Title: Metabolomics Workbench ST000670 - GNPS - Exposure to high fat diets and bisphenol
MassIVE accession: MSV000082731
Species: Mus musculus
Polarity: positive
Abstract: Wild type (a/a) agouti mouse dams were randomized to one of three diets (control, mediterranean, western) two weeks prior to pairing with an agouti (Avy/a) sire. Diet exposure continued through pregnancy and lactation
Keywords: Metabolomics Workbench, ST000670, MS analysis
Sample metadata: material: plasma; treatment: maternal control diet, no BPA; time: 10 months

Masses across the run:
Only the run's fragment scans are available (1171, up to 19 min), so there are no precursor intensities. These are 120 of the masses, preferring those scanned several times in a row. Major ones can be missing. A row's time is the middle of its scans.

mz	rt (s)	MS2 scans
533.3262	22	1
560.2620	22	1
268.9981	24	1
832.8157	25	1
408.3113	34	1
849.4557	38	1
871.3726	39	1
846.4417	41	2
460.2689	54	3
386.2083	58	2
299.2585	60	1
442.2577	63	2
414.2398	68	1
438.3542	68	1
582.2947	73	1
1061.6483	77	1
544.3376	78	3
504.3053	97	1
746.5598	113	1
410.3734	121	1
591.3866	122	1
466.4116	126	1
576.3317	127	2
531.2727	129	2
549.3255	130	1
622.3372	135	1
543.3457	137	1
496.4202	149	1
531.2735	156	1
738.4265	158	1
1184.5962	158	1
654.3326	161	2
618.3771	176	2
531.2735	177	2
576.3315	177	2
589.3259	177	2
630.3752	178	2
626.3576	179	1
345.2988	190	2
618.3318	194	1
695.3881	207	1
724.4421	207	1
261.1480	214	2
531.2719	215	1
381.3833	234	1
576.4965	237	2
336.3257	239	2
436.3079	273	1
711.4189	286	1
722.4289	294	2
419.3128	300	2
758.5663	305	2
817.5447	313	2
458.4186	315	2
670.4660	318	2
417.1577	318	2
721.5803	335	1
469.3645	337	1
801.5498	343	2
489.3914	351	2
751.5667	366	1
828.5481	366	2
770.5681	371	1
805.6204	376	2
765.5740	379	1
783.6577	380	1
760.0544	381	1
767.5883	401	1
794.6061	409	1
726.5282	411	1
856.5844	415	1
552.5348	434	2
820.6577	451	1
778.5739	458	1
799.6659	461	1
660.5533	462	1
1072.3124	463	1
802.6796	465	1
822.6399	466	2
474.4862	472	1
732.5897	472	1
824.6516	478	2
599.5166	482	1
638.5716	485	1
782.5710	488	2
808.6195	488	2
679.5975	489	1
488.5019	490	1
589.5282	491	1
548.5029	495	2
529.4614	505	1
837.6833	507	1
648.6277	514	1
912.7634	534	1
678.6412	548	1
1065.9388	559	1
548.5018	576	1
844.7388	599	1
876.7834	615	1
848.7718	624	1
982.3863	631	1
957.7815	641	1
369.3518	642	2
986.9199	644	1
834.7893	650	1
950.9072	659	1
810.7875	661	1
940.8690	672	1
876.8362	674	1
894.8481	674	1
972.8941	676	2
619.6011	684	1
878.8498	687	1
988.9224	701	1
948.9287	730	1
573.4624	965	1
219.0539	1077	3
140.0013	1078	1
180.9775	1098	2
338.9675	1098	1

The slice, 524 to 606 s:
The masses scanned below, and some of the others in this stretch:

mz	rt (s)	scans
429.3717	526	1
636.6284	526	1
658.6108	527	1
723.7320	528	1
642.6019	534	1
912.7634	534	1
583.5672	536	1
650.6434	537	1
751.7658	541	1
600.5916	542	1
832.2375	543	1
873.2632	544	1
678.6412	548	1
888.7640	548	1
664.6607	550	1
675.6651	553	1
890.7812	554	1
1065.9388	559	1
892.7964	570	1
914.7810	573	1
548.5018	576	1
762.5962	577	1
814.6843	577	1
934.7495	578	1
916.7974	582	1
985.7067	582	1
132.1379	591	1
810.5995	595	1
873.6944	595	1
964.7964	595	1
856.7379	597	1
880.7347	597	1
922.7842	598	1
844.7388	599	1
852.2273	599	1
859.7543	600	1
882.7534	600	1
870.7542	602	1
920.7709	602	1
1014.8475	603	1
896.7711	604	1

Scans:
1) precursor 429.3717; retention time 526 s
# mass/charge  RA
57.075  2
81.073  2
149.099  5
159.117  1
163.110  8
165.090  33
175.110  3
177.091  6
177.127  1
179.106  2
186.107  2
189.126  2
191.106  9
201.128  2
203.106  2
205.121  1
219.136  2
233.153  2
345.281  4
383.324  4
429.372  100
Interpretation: Ion formula C29H49O2+; adduct and structure open. Likely class: Prenol lipids.
Structure candidates for C29H48O2 [M+H]+, most likely first: Cc1c(C)c2c(c(C)c1O)CCC(C)(C=CCC(C)CCCC(C)CCCC(C)C)O2 0.26; something else 0.74
Annotated peaks: m/z 429.372 C29H49O2+ (precursor); m/z 345.281 C23H37O2+ (C6H12 lost); m/z 233.153 C15H21O2+; m/z 205.121 C13H17O2+; m/z 203.106 C13H15O2+; m/z 201.128 C14H17O+; m/z 191.106 C12H15O2+; m/z 179.106 C11H15O2+; m/z 177.127 C12H17O+; m/z 177.091 C11H13O2+; m/z 165.090 C10H13O2+; m/z 159.117 C12H15+

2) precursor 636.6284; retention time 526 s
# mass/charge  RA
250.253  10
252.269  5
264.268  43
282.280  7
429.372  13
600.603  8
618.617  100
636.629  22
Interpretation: Level 3: Cer 18:1;O2/23:0 | C41H81NO3 | [M+H]+.
Annotated peaks: m/z 636.629 C41H82NO3+ (precursor); m/z 618.617 C41H80NO2+ (H2O lost); m/z 282.280 C18H36NO+; m/z 264.268 C18H34N+; m/z 252.269 C17H34N+; m/z 250.253 C17H32N+

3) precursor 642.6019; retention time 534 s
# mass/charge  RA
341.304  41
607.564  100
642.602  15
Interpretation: The fragments point to diacylglycerol: DG 18:0_18:0, C39H76O5, [M+NH4]+.
Annotated peaks: m/z 642.602 C39H80NO5+ (precursor); m/z 607.564 C39H75O4+ (H2O + NH3 lost); m/z 341.304 C21H41O3+

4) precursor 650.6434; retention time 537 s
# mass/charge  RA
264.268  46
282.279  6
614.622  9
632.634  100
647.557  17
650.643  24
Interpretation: Lipid: Cer 18:1;O2/24:0 (C42H83NO3, [M+H]+).
Annotated peaks: m/z 650.643 C42H84NO3+ (precursor); m/z 632.634 C42H82NO2+ (H2O lost); m/z 614.622 C42H80NO+ (2 H2O lost); m/z 282.279 C18H36NO+; m/z 264.268 C18H34N+

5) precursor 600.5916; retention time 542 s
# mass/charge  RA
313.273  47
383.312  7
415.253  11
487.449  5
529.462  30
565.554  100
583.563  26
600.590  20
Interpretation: C37H78NO4+; most likely C37H74O4 as [M+NH4]+. No structure assigned. Likely class: Glycerolipids.
Annotated peaks: m/z 600.590 C37H78NO4+ (precursor); m/z 583.563 C37H75O4+ (NH3 lost); m/z 565.554 C37H73O3+ (H2O + NH3 lost); m/z 313.273 C19H37O3+

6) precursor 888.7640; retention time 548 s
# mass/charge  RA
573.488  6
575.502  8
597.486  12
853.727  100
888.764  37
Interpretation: C55H102NO7+; most likely C55H98O7 as [M+NH4]+. No structure assigned. Likely class: Glycerolipids.
Annotated peaks: m/z 888.764 C55H102NO7+ (precursor); m/z 853.727 C55H97O6+ (H2O + NH3 lost); m/z 575.502 C37H67O4+; m/z 573.488 C37H65O4+

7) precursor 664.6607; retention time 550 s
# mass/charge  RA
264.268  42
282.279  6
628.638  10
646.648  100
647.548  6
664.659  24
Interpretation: [M+H]+ of Cer 18:1;O2/25:0, C43H85NO3 (rule-based lipid annotation).
Annotated peaks: m/z 664.659 C43H86NO3+ (precursor); m/z 646.648 C43H84NO2+ (H2O lost); m/z 628.638 C43H82NO+ (2 H2O lost); m/z 282.279 C18H36NO+; m/z 264.268 C18H34N+

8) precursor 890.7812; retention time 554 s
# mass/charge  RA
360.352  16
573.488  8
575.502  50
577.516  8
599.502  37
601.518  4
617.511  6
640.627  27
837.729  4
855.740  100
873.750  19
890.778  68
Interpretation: Ion formula C55H104NO7+; adduct and structure open. Likely class: Glycerolipids.
Annotated peaks: m/z 890.778 C55H104NO7+ (precursor); m/z 873.750 C55H101O7+ (NH3 lost); m/z 855.740 C55H99O6+ (H2O + NH3 lost); m/z 837.729 C55H97O5+ (2 H2O + NH3 lost); m/z 640.627 C40H82NO4+; m/z 617.511 C39H69O5+; m/z 601.518 C39H69O4+; m/z 577.516 C37H69O4+; m/z 575.502 C37H67O4+; m/z 573.488 C37H65O4+

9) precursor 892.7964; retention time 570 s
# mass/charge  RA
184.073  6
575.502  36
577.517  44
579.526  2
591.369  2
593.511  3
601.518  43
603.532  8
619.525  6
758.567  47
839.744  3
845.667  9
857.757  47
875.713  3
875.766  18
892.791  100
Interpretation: C55H106NO7+; most likely C55H102O7 as [M+NH4]+. No structure assigned. Likely class: Glycerolipids.
Annotated peaks: m/z 892.791 C55H106NO7+ (precursor); m/z 875.766 C55H103O7+ (NH3 lost); m/z 857.757 C55H101O6+ (H2O + NH3 lost); m/z 839.744 C55H99O5+ (2 H2O + NH3 lost); m/z 603.532 C39H71O4+; m/z 593.511 C37H69O5+; m/z 577.517 C37H69O4+; m/z 575.502 C37H67O4+

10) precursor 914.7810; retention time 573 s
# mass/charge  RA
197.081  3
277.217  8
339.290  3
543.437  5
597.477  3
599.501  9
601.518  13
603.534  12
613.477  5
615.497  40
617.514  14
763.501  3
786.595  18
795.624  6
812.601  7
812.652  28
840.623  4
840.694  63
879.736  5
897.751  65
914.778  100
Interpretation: Ion formula C55H105NNaO7+; adduct and structure open. Another ion of the same compound would help confirm this.
Annotated peaks: m/z 914.778 C55H105NNaO7+ (precursor); m/z 897.751 C55H102NaO7+ (NH3 lost); m/z 615.497 C37H68NaO5+; m/z 613.477 C37H66NaO5+; m/z 599.501 C37H68NaO4+; m/z 543.437 C33H60NaO4+; m/z 339.290 C21H39O3+; m/z 277.217 C18H29O2+; m/z 197.081 C10H13O4+

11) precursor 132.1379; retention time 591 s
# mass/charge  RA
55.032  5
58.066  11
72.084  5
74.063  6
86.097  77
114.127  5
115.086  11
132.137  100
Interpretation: C7H18NO+; most likely C7H17NO as [M+H]+. No structure assigned. Likely class: Organonitrogen compounds.
Annotated peaks: m/z 132.137 C7H18NO+ (precursor); m/z 114.127 C7H16N+ (H2O lost); m/z 86.097 C5H12N+ (C2H6O lost); m/z 58.066 C3H8N+ (C4H10O lost)

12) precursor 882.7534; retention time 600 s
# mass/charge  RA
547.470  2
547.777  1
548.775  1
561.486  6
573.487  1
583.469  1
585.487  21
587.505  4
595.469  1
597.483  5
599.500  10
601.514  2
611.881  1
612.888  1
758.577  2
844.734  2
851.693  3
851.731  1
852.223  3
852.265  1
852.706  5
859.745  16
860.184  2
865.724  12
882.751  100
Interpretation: Ion formula C56H100NO6+; adduct and structure open. Likely class: Glycerolipids.
Annotated peaks: m/z 882.751 C56H100NO6+ (precursor); m/z 865.724 C56H97O6+ (NH3 lost); m/z 852.706 C54H94NO6+ (C2H6 lost); m/z 844.734 C53H98NO6+ (C3H2 lost); m/z 599.500 C39H67O4+; m/z 595.469 C39H63O4+; m/z 587.505 C38H67O4+; m/z 585.487 C38H65O4+; m/z 583.469 C38H63O4+; m/z 573.487 C37H65O4+; m/z 561.486 C36H65O4+; m/z 547.470 C35H63O4+

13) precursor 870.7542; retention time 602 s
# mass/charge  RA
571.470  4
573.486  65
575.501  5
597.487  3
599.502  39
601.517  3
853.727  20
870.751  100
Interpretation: Level 3: TG 52:5 | C55H96O6 | [M+NH4]+.
Annotated peaks: m/z 870.751 C55H100NO6+ (precursor); m/z 853.727 C55H97O6+ (NH3 lost); m/z 601.517 C39H69O4+; m/z 599.502 C39H67O4+; m/z 597.487 C39H65O4+; m/z 575.501 C37H67O4+; m/z 573.486 C37H65O4+; m/z 571.470 C37H63O4+

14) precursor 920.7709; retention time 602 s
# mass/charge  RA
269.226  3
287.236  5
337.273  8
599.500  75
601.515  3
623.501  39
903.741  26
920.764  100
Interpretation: Level 3: TG 56:8 | C59H98O6 | [M+NH4]+. Sum composition; the individual chains are not resolved.
Annotated peaks: m/z 920.764 C59H102NO6+ (precursor); m/z 903.741 C59H99O6+ (NH3 lost); m/z 623.501 C41H67O4+; m/z 601.515 C39H69O4+; m/z 599.500 C39H67O4+; m/z 337.273 C21H37O3+; m/z 287.236 C20H31O+; m/z 269.226 C20H29+

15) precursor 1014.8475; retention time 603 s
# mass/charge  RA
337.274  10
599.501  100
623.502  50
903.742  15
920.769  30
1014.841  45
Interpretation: Ion formula probably C66H112NO6+.
Annotated peaks: m/z 1014.841 C66H112NO6+ (precursor); m/z 920.769 C59H102NO6+ (C7H10 lost); m/z 903.742 C59H99O6+; m/z 623.502 C41H67O4+; m/z 599.501 C39H67O4+; m/z 337.274 C21H37O3+

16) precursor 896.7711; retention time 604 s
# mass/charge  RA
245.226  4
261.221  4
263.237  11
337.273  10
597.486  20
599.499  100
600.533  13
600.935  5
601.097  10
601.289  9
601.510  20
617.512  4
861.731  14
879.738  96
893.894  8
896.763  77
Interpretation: triacylglycerol; TG 54:6; C57H98O6; [M+NH4]+. Only the total of carbons and double bonds is known.
Annotated peaks: m/z 896.763 C57H102NO6+ (precursor); m/z 879.738 C57H99O6+ (NH3 lost); m/z 861.731 C57H97O5+ (H2O + NH3 lost); m/z 617.512 C39H69O5+; m/z 600.533 C39H70NO3+; m/z 599.499 C39H67O4+; m/z 597.486 C39H65O4+; m/z 337.273 C21H37O3+; m/z 263.237 C18H31O+; m/z 261.221 C18H29O+; m/z 245.226 C18H29+

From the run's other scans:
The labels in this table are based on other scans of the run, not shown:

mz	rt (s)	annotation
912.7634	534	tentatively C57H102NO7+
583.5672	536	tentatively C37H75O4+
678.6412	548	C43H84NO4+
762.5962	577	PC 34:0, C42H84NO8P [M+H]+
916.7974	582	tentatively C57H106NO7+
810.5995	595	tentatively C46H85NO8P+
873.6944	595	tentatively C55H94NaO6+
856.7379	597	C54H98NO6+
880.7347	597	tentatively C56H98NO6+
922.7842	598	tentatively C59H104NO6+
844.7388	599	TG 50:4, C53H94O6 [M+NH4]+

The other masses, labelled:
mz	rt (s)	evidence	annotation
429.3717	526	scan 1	C29H49O2+
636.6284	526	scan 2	Cer 18:1;O2/23:0, C41H81NO3 [M+H]+
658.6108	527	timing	probably [M+Na]+ of the molecule that gives 636.6284 (Cer 18:1;O2/23:0)
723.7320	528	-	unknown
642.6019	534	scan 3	DG 18:0_18:0, C39H76O5 [M+NH4]+
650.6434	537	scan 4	Cer 18:1;O2/24:0, C42H83NO3 [M+H]+
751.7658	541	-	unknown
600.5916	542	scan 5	probably C37H74O4 [M+NH4]+
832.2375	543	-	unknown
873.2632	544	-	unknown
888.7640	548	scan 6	probably C55H98O7 [M+NH4]+
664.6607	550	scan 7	Cer 18:1;O2/25:0, C43H85NO3 [M+H]+
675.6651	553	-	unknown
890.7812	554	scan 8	C55H104NO7+
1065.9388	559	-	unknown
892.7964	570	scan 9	probably C55H102O7 [M+NH4]+
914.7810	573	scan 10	probably C55H105NNaO7+
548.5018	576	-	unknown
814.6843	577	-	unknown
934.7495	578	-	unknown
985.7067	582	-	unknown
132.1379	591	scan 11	probably C7H17NO [M+H]+
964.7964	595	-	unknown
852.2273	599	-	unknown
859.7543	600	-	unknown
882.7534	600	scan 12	C56H100NO6+
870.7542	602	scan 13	TG 52:5, C55H96O6 [M+NH4]+
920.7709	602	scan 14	TG 56:8, C59H98O6 [M+NH4]+
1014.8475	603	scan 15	tentatively C66H112NO6+
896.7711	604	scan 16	TG 54:6, C57H98O6 [M+NH4]+

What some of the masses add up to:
- At 526 s, 2 masses probably come from one molecule, Cer 18:1;O2/23:0 (C41H81NO3): 636.6284 [M+H]+ and 658.6108 [M+Na]+.